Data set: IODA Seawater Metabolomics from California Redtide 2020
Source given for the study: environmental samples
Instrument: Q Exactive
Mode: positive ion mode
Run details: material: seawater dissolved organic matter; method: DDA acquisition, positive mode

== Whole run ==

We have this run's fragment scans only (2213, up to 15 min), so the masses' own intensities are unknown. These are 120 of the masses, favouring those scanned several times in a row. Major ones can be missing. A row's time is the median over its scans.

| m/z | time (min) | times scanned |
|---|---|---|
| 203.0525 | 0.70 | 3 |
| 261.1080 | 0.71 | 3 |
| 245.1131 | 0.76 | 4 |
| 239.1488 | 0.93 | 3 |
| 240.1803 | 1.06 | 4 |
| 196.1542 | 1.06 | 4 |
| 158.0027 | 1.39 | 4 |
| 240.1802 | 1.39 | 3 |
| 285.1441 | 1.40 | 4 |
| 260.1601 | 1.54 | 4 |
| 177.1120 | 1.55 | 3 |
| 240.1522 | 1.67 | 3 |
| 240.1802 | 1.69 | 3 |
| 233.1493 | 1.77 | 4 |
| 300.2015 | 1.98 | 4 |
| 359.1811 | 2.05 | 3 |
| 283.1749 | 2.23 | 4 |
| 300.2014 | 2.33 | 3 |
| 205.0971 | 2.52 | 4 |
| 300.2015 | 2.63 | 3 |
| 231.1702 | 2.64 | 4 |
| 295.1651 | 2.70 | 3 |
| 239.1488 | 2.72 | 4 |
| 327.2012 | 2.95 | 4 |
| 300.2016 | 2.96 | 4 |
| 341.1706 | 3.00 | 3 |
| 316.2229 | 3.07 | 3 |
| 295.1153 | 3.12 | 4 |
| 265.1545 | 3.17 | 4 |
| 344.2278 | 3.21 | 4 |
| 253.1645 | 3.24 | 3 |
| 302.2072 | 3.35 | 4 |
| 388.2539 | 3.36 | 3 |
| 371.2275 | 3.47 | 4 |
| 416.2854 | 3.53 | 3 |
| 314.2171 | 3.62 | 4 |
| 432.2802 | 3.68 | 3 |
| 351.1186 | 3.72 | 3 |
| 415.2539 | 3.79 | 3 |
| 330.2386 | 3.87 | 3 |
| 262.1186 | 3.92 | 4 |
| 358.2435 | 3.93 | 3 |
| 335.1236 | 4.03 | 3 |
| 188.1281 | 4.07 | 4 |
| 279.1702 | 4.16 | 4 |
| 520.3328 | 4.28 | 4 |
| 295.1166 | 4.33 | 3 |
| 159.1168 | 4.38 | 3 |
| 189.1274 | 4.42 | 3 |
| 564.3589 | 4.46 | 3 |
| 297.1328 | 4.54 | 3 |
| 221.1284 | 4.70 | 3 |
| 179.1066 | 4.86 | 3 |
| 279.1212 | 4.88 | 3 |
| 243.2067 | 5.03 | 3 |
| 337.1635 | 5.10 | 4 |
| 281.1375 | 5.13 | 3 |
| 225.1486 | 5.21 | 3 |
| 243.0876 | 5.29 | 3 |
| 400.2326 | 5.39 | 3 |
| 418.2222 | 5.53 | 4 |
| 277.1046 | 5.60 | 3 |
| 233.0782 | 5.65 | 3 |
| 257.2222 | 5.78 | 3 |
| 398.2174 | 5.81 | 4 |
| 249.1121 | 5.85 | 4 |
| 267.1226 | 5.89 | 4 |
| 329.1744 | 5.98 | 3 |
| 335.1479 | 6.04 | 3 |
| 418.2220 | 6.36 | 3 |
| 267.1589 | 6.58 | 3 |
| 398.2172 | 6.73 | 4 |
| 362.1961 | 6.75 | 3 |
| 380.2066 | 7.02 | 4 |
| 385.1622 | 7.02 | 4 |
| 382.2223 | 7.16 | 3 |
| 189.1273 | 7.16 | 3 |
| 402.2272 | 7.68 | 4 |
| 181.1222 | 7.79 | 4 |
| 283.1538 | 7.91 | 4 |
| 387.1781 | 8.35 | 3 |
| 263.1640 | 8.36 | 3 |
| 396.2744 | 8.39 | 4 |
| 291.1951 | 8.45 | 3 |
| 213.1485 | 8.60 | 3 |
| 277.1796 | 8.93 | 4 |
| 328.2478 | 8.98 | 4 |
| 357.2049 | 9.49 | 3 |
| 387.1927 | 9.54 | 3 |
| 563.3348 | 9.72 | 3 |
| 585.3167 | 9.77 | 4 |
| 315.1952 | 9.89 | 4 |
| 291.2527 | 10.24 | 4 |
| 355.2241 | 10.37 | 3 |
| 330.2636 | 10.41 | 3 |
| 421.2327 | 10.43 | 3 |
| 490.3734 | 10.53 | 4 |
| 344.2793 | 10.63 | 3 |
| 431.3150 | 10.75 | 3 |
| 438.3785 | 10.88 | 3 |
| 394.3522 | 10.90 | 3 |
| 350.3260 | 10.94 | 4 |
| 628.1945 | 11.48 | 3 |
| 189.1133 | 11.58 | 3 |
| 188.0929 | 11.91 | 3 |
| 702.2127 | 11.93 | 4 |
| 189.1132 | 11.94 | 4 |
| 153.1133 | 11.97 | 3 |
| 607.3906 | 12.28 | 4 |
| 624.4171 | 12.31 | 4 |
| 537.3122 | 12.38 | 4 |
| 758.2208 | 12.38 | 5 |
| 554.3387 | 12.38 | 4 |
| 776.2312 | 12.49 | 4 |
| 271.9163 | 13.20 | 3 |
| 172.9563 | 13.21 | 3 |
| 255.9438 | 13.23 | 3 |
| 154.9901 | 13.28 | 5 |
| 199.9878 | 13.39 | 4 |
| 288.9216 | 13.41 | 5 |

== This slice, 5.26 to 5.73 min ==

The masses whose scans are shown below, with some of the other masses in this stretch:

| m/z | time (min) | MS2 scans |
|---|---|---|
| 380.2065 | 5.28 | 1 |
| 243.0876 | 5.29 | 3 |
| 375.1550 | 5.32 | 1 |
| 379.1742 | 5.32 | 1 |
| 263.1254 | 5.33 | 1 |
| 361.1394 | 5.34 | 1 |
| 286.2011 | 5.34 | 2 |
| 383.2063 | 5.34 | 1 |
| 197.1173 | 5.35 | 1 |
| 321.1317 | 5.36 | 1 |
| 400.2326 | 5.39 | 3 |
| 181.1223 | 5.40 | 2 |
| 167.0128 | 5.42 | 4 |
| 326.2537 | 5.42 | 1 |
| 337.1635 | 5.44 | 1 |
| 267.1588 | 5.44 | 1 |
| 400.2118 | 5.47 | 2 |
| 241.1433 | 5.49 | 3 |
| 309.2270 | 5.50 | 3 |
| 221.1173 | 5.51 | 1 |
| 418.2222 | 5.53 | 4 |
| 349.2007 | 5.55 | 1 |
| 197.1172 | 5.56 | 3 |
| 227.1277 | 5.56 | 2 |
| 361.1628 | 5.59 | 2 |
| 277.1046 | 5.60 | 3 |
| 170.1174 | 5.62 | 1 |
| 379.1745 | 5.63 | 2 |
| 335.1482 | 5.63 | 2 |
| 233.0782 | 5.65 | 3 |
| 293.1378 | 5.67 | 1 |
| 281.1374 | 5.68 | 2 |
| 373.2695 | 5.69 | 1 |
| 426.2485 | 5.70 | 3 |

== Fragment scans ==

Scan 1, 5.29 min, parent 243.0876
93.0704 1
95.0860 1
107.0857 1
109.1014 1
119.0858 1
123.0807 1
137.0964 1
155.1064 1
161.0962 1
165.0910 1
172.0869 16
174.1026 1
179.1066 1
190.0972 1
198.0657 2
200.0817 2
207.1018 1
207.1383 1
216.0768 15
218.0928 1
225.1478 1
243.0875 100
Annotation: Likely lumichrome, Cc1cc2nc3[nH]c(=O)[nH]c(=O)c3nc2cc1C (C12H10N4O2, [M+H]+). Class: Pteridines and derivatives.
Peak assignments: m/z 243.0875 C12H11N4O2+ precursor; m/z 216.0768 C11H10N3O2+; m/z 200.0817 C11H10N3O+; m/z 198.0657 C11H8N3O+; m/z 172.0869 C10H10N3+; m/z 119.0858 C9H11+
Chance of each structure for C12H10N4O2 [M+H]+: lumichrome, Cc1cc2nc3[nH]c(=O)[nH]c(=O)c3nc2cc1C, p=76%; 8,9-dimethyl-1H-pyrimido[5,4-c]cinnoline-2,4-dione, Cc1cc2nnc3c(=O)[nH]c(=O)[nH]c3c2cc1C, p=5%; something else, p=19%

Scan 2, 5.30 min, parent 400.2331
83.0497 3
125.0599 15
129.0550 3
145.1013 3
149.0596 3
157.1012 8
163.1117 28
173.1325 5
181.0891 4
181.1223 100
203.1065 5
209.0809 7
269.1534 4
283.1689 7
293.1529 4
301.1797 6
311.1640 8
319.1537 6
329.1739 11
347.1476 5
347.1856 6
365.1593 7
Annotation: Ion C20H34NO7+, likely [M+NH4]+ of C20H30O7; structure open. A better scan would help confirm this.
Peak assignments: m/z 347.1856 C20H27O5+; m/z 319.1537 C18H23O5+; m/z 311.1640 C20H23O3+; m/z 301.1797 C19H25O3+; m/z 283.1689 C19H23O2+; m/z 269.1534 C18H21O2+; m/z 209.0809 C11H13O4+; m/z 203.1065 C13H15O2+; m/z 181.1223 C11H17O2+; m/z 173.1325 C13H17+; m/z 163.1117 C11H15O+; m/z 157.1012 C12H13+; m/z 125.0599 C7H9O2+

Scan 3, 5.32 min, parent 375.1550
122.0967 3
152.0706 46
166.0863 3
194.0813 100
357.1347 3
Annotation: Ion C19H23N2O6+, likely [M+H]+ of C19H22N2O6; structure open.
Peak assignments: m/z 194.0813 C10H12NO3+; m/z 152.0706 C8H10NO2+
Chance of each structure for C19H22N2O6 [M+H]+: Cc1c(C=O)[nH]c(Cc2[nH]c(C=O)c(C)c2CCC(=O)O)c1CCC(=O)O, p=46%; Cc1c(Cc2[nH]c(C=O)c(CCC(=O)O)c2C)[nH]c(C=O)c1CCC(=O)O (in silico), p=3%; something else, p=51%

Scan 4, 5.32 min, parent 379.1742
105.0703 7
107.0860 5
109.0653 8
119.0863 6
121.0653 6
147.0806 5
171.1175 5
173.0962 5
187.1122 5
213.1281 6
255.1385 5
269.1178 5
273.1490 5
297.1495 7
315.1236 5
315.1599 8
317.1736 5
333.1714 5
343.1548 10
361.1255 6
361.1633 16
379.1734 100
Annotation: Losses from the precursor: 2 H2O to 343.1548, CH2O2 + H2O to 315.1599. Low-mass fragments fit 171.1175 C13H15+, 121.0653 C8H9O+, 119.0863 C9H11+, 109.0653 C7H9O+, 107.0860 C8H11+, 105.0703 C8H9+.

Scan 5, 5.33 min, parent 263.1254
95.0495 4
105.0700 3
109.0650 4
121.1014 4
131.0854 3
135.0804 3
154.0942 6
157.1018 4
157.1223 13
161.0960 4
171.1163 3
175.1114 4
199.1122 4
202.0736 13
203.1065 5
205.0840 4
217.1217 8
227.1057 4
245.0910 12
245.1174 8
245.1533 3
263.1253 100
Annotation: Ion C13H20NaO4+, likely [M+Na]+ of C13H20O4; structure open. This ion alone may not settle the call.
Peak assignments: m/z 263.1253 C13H20NaO4+ precursor; m/z 205.0840 C10H14NaO3+; m/z 203.1065 C13H15O2+; m/z 175.1114 C12H15O+; m/z 171.1163 C13H15+; m/z 161.0960 C11H13O+; m/z 157.1223 C9H17O2+; m/z 157.1018 C12H13+; m/z 135.0804 C9H11O+; m/z 131.0854 C10H11+; m/z 109.0650 C7H9O+; m/z 105.0700 C8H9+; m/z 95.0495 C6H7O+

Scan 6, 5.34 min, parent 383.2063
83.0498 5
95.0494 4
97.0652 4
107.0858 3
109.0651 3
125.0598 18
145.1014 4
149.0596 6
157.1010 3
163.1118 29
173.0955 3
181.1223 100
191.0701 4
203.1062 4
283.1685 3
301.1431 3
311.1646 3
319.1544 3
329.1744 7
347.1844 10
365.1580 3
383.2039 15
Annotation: Appears at about the same time as scan 2, and together they fit one molecule, C20H30O7, as [M+NH4]+ there and [M+H]+ here. So this ion is probably C20H31O7+.
Peak assignments: m/z 383.2039 C20H31O7+ precursor; m/z 329.1744 C20H25O4+; m/z 203.1062 C13H15O2+; m/z 191.0701 C11H11O3+; m/z 181.1223 C11H17O2+; m/z 163.1118 C11H15O+; m/z 149.0596 C9H9O2+; m/z 125.0598 C7H9O2+; m/z 97.0652 C6H9O+; m/z 83.0498 C5H7O+

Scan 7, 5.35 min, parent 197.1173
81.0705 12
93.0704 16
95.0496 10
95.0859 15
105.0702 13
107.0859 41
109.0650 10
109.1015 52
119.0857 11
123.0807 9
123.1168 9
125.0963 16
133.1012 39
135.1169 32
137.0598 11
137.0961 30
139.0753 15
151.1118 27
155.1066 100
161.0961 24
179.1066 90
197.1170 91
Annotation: Tentatively Loliolide, CC1(C)CC(O)CC2(C)OC(=O)C=C12 (C11H16O3, [M+H]+).
Peak assignments: m/z 197.1170 C11H17O3+ precursor; m/z 179.1066 C11H15O2+; m/z 161.0961 C11H13O+; m/z 155.1066 C9H15O2+; m/z 151.1118 C10H15O+; m/z 139.0753 C8H11O2+; m/z 137.0961 C9H13O+; m/z 137.0598 C8H9O2+; m/z 135.1169 C10H15+; m/z 125.0963 C8H13O+; m/z 123.1168 C9H15+; m/z 123.0807 C8H11O+; m/z 119.0857 C9H11+; m/z 109.1015 C8H13+; m/z 109.0650 C7H9O+; m/z 107.0859 C8H11+; m/z 105.0702 C8H9+; m/z 95.0859 C7H11+; m/z 95.0496 C6H7O+; m/z 93.0704 C7H9+; m/z 81.0705 C6H9+
Chance of each structure for C11H16O3 [M+H]+: Loliolide, CC1(C)CC(O)CC2(C)OC(=O)C=C12, p=54%; 2-acetyl-4,4,6-trimethylcyclohexane-1,3-dione, CC(=O)C1C(=O)C(C)CC(C)(C)C1=O, p=3%; something else, p=43%

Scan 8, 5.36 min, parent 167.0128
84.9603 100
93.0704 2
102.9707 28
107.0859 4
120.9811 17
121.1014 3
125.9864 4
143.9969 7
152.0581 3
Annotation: Reads as inorganic or metal-containing ion.

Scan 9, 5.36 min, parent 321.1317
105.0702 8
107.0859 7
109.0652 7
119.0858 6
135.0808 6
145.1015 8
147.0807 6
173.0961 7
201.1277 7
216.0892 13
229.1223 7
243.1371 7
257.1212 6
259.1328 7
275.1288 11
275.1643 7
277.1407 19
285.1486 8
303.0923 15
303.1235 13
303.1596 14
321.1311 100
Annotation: Ion formula probably C15H22NaO6+.
Peak assignments: m/z 321.1311 C15H22NaO6+ precursor; m/z 277.1407 C14H22NaO4+; m/z 243.1371 C14H20NaO2+; m/z 229.1223 C15H17O2+; m/z 201.1277 C14H17O+; m/z 173.0961 C12H13O+; m/z 147.0807 C10H11O+; m/z 135.0808 C9H11O+; m/z 119.0858 C9H11+; m/z 109.0652 C7H9O+; m/z 107.0859 C8H11+; m/z 105.0702 C8H9+

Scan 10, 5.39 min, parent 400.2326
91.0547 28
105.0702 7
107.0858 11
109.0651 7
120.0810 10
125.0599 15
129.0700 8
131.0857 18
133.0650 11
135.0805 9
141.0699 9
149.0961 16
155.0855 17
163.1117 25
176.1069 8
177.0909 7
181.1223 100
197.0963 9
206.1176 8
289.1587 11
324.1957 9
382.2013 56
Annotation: Ion C20H34NO7+, likely [M+NH4]+ of C20H30O7; structure open.
Peak assignments: m/z 206.1176 C12H16NO2+; m/z 197.0963 C14H13O+; m/z 181.1223 C11H17O2+; m/z 177.0909 C11H13O2+; m/z 176.1069 C11H14NO+; m/z 163.1117 C11H15O+; m/z 155.0855 C12H11+; m/z 149.0961 C10H13O+; m/z 141.0699 C11H9+; m/z 135.0805 C9H11O+; m/z 133.0650 C9H9O+; m/z 131.0857 C10H11+; m/z 129.0700 C10H9+; m/z 125.0599 C7H9O2+; m/z 109.0651 C7H9O+; m/z 107.0858 C8H11+; m/z 105.0702 C8H9+; m/z 91.0547 C7H7+

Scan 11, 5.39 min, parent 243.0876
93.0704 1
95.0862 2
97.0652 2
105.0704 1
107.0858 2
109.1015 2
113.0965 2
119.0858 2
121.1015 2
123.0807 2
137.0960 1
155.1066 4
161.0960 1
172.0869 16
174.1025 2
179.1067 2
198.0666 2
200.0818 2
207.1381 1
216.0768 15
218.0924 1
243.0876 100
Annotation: Likely lumichrome, Cc1cc2nc3[nH]c(=O)[nH]c(=O)c3nc2cc1C or a close isomer (C12H10N4O2, [M+H]+).
Peak assignments: m/z 243.0876 C12H11N4O2+ precursor; m/z 216.0768 C11H10N3O2+; m/z 200.0818 C11H10N3O+; m/z 198.0666 C11H8N3O+; m/z 172.0869 C10H10N3+; m/z 119.0858 C9H11+; m/z 105.0704 C8H9+

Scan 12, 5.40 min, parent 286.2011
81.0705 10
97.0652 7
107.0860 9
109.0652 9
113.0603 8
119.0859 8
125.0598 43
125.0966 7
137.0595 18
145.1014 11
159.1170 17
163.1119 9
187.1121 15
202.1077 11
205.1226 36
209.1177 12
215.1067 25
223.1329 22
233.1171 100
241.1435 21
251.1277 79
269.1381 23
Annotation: Ion formula probably C15H28NO4+. Some main peaks are unassigned, so the spectrum may be mixed.

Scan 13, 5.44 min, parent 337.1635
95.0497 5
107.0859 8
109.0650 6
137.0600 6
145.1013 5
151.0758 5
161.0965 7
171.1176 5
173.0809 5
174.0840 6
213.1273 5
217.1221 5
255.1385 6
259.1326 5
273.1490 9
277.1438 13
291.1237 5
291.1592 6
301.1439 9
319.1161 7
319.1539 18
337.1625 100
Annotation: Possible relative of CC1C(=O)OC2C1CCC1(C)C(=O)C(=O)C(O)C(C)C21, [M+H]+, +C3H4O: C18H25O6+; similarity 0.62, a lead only. Candidate ion formulas, none certain: C18H25O6+, score 0.89. Top candidate: [M+H]+ of C18H24O6. Assuming C18H25O6+: assigned ions: 319.1539 C18H23O5+, 301.1439 C18H21O4+, 291.1592 C17H23O4+, 291.1237 C16H19O5+, 277.1438 C16H21O4+, 273.1490 C17H21O3+, 259.1326 C16H19O3+, 255.1385 C17H19O2+, 217.1221 C14H17O2+, 213.1273 C15H17O+, 173.0809 C8H13O4+, 171.1176 C13H15+, 161.0965 C11H13O+, 151.0758 C9H11O2+, 137.0600 C8H9O2+, 109.0650 C7H9O+, 107.0859 C8H11+, 95.0497 C6H7O+. Losses from the precursor: H2O to 319.1539, 2 H2O to 301.1439, C2H4O2 to 277.1438, CH2O2 + H2O to 273.1490.

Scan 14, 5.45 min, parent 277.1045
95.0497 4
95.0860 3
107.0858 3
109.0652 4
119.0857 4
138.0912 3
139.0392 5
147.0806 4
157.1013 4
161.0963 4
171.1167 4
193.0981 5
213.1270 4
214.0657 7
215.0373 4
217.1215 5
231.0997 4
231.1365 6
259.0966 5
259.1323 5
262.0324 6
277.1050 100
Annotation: Ion formula probably C13H18NaO5+. The call may need more than this one scan.
Peak assignments: m/z 277.1050 C13H18NaO5+ precursor; m/z 231.0997 C12H16NaO3+; m/z 161.0963 C11H13O+; m/z 157.1013 C12H13+; m/z 147.0806 C10H11O+; m/z 139.0392 C7H7O3+; m/z 119.0857 C9H11+; m/z 109.0652 C7H9O+; m/z 107.0858 C8H11+; m/z 95.0860 C7H11+; m/z 95.0497 C6H7O+

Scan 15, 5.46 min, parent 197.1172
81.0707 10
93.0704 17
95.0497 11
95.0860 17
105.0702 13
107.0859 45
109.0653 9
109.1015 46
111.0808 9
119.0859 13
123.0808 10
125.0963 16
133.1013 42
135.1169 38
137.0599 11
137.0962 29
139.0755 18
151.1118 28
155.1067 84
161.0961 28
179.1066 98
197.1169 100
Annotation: Tentatively Loliolide, CC1(C)CC(O)CC2(C)OC(=O)C=C12 (C11H16O3, [M+H]+).
Peak assignments: m/z 197.1169 C11H17O3+ precursor; m/z 179.1066 C11H15O2+; m/z 161.0961 C11H13O+; m/z 155.1067 C9H15O2+; m/z 151.1118 C10H15O+; m/z 139.0755 C8H11O2+; m/z 137.0962 C9H13O+; m/z 137.0599 C8H9O2+; m/z 135.1169 C10H15+; m/z 125.0963 C8H13O+; m/z 123.0808 C8H11O+; m/z 119.0859 C9H11+; m/z 111.0808 C7H11O+; m/z 109.1015 C8H13+; m/z 109.0653 C7H9O+; m/z 107.0859 C8H11+; m/z 105.0702 C8H9+; m/z 95.0860 C7H11+; m/z 95.0497 C6H7O+; m/z 93.0704 C7H9+; m/z 81.0707 C6H9+
Chance of each structure for C11H16O3 [M+H]+: Loliolide, CC1(C)CC(O)CC2(C)OC(=O)C=C12, p=54%; 2-acetyl-4,4,6-trimethylcyclohexane-1,3-dione, CC(=O)C1C(=O)C(C)CC(C)(C)C1=O, p=3%; something else, p=43%

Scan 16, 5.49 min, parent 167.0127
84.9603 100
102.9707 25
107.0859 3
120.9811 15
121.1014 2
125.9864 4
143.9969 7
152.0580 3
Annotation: Reads as inorganic or metal-containing ion.

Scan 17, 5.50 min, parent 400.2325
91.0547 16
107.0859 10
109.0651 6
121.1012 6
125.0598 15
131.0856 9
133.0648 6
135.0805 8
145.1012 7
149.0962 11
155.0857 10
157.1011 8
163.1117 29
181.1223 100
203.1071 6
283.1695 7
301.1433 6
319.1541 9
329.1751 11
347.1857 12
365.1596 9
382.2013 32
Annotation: Ion C20H34NO7+, likely [M+NH4]+ of C20H30O7; structure open.
Peak assignments: m/z 347.1857 C20H27O5+; m/z 329.1751 C20H25O4+; m/z 319.1541 C18H23O5+; m/z 301.1433 C18H21O4+; m/z 283.1695 C19H23O2+; m/z 203.1071 C13H15O2+; m/z 181.1223 C11H17O2+; m/z 163.1117 C11H15O+; m/z 157.1011 C12H13+; m/z 155.0857 C12H11+; m/z 149.0962 C10H13O+; m/z 135.0805 C9H11O+; m/z 133.0648 C9H9O+; m/z 131.0856 C10H11+; m/z 125.0598 C7H9O2+; m/z 109.0651 C7H9O+; m/z 107.0859 C8H11+; m/z 91.0547 C7H7+

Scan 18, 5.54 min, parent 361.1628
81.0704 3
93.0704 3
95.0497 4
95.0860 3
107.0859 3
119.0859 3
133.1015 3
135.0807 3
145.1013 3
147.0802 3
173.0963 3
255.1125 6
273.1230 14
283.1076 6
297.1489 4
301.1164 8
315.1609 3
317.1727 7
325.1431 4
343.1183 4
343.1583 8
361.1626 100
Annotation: Ion formula probably C18H26NaO6+.
Peak assignments: m/z 361.1626 C18H26NaO6+ precursor; m/z 317.1727 C17H26NaO4+; m/z 173.0963 C12H13O+; m/z 147.0802 C10H11O+; m/z 135.0807 C9H11O+; m/z 119.0859 C9H11+; m/z 107.0859 C8H11+; m/z 95.0860 C7H11+; m/z 95.0497 C6H7O+; m/z 93.0704 C7H9+; m/z 81.0704 C6H9+

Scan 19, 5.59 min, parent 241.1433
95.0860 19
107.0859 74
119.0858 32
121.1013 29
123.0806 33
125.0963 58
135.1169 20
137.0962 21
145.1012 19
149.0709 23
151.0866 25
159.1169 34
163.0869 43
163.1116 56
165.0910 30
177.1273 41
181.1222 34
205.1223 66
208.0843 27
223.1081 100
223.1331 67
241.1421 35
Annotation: Ion C13H21O4+, likely [M+H]+ of C13H20O4; structure open.
Peak assignments: m/z 241.1421 C13H21O4+ precursor; m/z 223.1331 C13H19O3+; m/z 205.1223 C13H17O2+; m/z 181.1222 C11H17O2+; m/z 177.1273 C12H17O+; m/z 165.0910 C10H13O2+; m/z 163.1116 C11H15O+; m/z 159.1169 C12H15+; m/z 137.0962 C9H13O+; m/z 135.1169 C10H15+; m/z 125.0963 C8H13O+; m/z 123.0806 C8H11O+; m/z 119.0858 C9H11+; m/z 107.0859 C8H11+; m/z 95.0860 C7H11+

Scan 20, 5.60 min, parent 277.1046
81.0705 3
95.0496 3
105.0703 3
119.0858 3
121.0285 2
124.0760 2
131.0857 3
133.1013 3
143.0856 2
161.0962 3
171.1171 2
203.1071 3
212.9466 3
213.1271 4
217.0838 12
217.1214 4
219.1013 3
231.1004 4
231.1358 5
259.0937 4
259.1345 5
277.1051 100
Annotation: Ion formula probably C13H18NaO5+.
Peak assignments: m/z 277.1051 C13H18NaO5+ precursor; m/z 231.1004 C12H16NaO3+; m/z 219.1013 C13H15O3+; m/z 217.0838 C11H14NaO3+; m/z 203.1071 C13H15O2+; m/z 161.0962 C11H13O+; m/z 143.0856 C11H11+; m/z 131.0857 C10H11+; m/z 121.0285 C7H5O2+; m/z 119.0858 C9H11+; m/z 105.0703 C8H9+; m/z 95.0496 C6H7O+; m/z 81.0705 C6H9+

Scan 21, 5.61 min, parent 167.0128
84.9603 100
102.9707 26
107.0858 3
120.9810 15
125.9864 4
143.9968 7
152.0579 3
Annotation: Reads as inorganic or metal-containing ion.

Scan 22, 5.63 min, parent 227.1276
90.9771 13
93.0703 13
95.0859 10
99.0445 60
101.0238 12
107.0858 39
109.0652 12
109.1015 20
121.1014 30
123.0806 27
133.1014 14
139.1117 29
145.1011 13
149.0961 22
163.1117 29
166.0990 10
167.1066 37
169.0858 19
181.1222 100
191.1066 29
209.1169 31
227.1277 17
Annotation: Losses from the precursor: H2O to 209.1169, CH2O2 to 181.1222, C2H4O2 to 167.1066, CH2O2 + H2O to 163.1117. Low-mass fragments fit 149.0961 C10H13O+, 123.0806 C8H11O+, 109.1015 C8H13+, 109.0652 C7H9O+, 107.0858 C8H11+, 101.0238 C4H5O3+, 99.0445 C5H7O2+, 95.0859 C7H11+, 93.0703 C7H9+.

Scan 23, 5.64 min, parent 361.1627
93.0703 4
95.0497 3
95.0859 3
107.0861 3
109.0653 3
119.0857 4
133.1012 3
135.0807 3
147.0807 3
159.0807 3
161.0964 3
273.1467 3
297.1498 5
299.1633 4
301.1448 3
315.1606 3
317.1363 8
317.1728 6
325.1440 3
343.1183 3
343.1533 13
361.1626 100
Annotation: Ion formula probably C18H26NaO6+.
Peak assignments: m/z 361.1626 C18H26NaO6+ precursor; m/z 343.1533 C18H24NaO5+; m/z 317.1728 C17H26NaO4+; m/z 317.1363 C16H22NaO5+; m/z 301.1448 C18H21O4+; m/z 299.1633 C17H24NaO3+; m/z 273.1467 C15H22NaO3+; m/z 161.0964 C11H13O+; m/z 159.0807 C11H11O+; m/z 147.0807 C10H11O+; m/z 135.0807 C9H11O+; m/z 119.0857 C9H11+; m/z 109.0653 C7H9O+; m/z 107.0861 C8H11+; m/z 95.0859 C7H11+; m/z 95.0497 C6H7O+; m/z 93.0703 C7H9+

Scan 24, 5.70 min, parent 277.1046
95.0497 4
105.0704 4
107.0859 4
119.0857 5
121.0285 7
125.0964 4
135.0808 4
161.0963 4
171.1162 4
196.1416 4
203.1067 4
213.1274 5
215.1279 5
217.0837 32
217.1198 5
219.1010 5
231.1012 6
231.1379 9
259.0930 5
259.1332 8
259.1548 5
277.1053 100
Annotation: Ion formula probably C13H18NaO5+.
Peak assignments: m/z 277.1053 C13H18NaO5+ precursor; m/z 217.0837 C11H14NaO3+; m/z 203.1067 C13H15O2+; m/z 161.0963 C11H13O+; m/z 135.0808 C9H11O+; m/z 125.0964 C8H13O+; m/z 121.0285 C7H5O2+; m/z 119.0857 C9H11+; m/z 107.0859 C8H11+; m/z 105.0704 C8H9+; m/z 95.0497 C6H7O+

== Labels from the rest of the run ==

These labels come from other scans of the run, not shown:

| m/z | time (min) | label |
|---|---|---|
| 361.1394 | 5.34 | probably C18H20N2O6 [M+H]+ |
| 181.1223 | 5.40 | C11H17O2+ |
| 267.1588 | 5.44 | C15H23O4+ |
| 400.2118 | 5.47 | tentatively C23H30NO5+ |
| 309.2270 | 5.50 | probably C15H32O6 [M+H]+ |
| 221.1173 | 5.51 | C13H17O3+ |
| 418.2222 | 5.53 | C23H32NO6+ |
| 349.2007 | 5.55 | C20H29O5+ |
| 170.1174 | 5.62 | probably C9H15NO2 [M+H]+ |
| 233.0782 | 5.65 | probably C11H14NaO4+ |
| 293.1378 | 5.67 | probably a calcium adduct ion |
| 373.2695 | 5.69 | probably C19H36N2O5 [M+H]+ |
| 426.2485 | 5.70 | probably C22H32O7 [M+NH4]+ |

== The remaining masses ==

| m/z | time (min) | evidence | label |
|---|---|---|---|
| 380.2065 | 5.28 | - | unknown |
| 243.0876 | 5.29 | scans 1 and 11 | likely lumichrome, C12H10N4O2 [M+H]+ |
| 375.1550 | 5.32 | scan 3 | probably C19H22N2O6 [M+H]+ |
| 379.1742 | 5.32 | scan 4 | unknown |
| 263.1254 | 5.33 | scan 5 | probably C13H20O4 [M+Na]+ |
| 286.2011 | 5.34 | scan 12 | tentatively C15H28NO4+ (the spectrum may be mixed) |
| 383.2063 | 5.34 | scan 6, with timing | probably [M+H]+ of the molecule that gives 400.2326 (C20H30O7) |
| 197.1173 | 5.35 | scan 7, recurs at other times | tentatively Loliolide, C11H16O3 [M+H]+ (perhaps background, or a peak's tail) |
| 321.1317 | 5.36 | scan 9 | tentatively C15H22NaO6+ |
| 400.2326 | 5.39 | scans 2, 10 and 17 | probably C20H30O7 [M+NH4]+ |
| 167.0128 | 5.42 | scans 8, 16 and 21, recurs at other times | probably an inorganic or metal-containing ion (perhaps background, or a peak's tail) |
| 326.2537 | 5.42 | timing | probably [M+NH4]+ of the molecule that gives 309.2270 (C15H32O6) |
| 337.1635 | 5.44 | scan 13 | unknown |
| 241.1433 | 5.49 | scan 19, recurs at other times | probably C13H20O4 [M+H]+ (perhaps background, or a peak's tail) |
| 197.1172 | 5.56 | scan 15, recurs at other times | tentatively Loliolide, C11H16O3 [M+H]+ (perhaps background, or a peak's tail) |
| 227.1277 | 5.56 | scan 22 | unknown |
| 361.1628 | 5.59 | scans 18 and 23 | tentatively C18H26NaO6+ |
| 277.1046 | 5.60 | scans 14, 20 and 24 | tentatively C13H18NaO5+ |
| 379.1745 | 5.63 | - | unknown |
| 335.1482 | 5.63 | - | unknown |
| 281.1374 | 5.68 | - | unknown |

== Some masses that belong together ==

- At 5.39 min, 2 masses probably come from one molecule, C20H30O7: 400.2326 [M+NH4]+ and 383.2063 [M+H]+.
- At 5.50 min, 2 masses probably come from one molecule, C15H32O6: 309.2270 [M+H]+ and 326.2537 [M+NH4]+.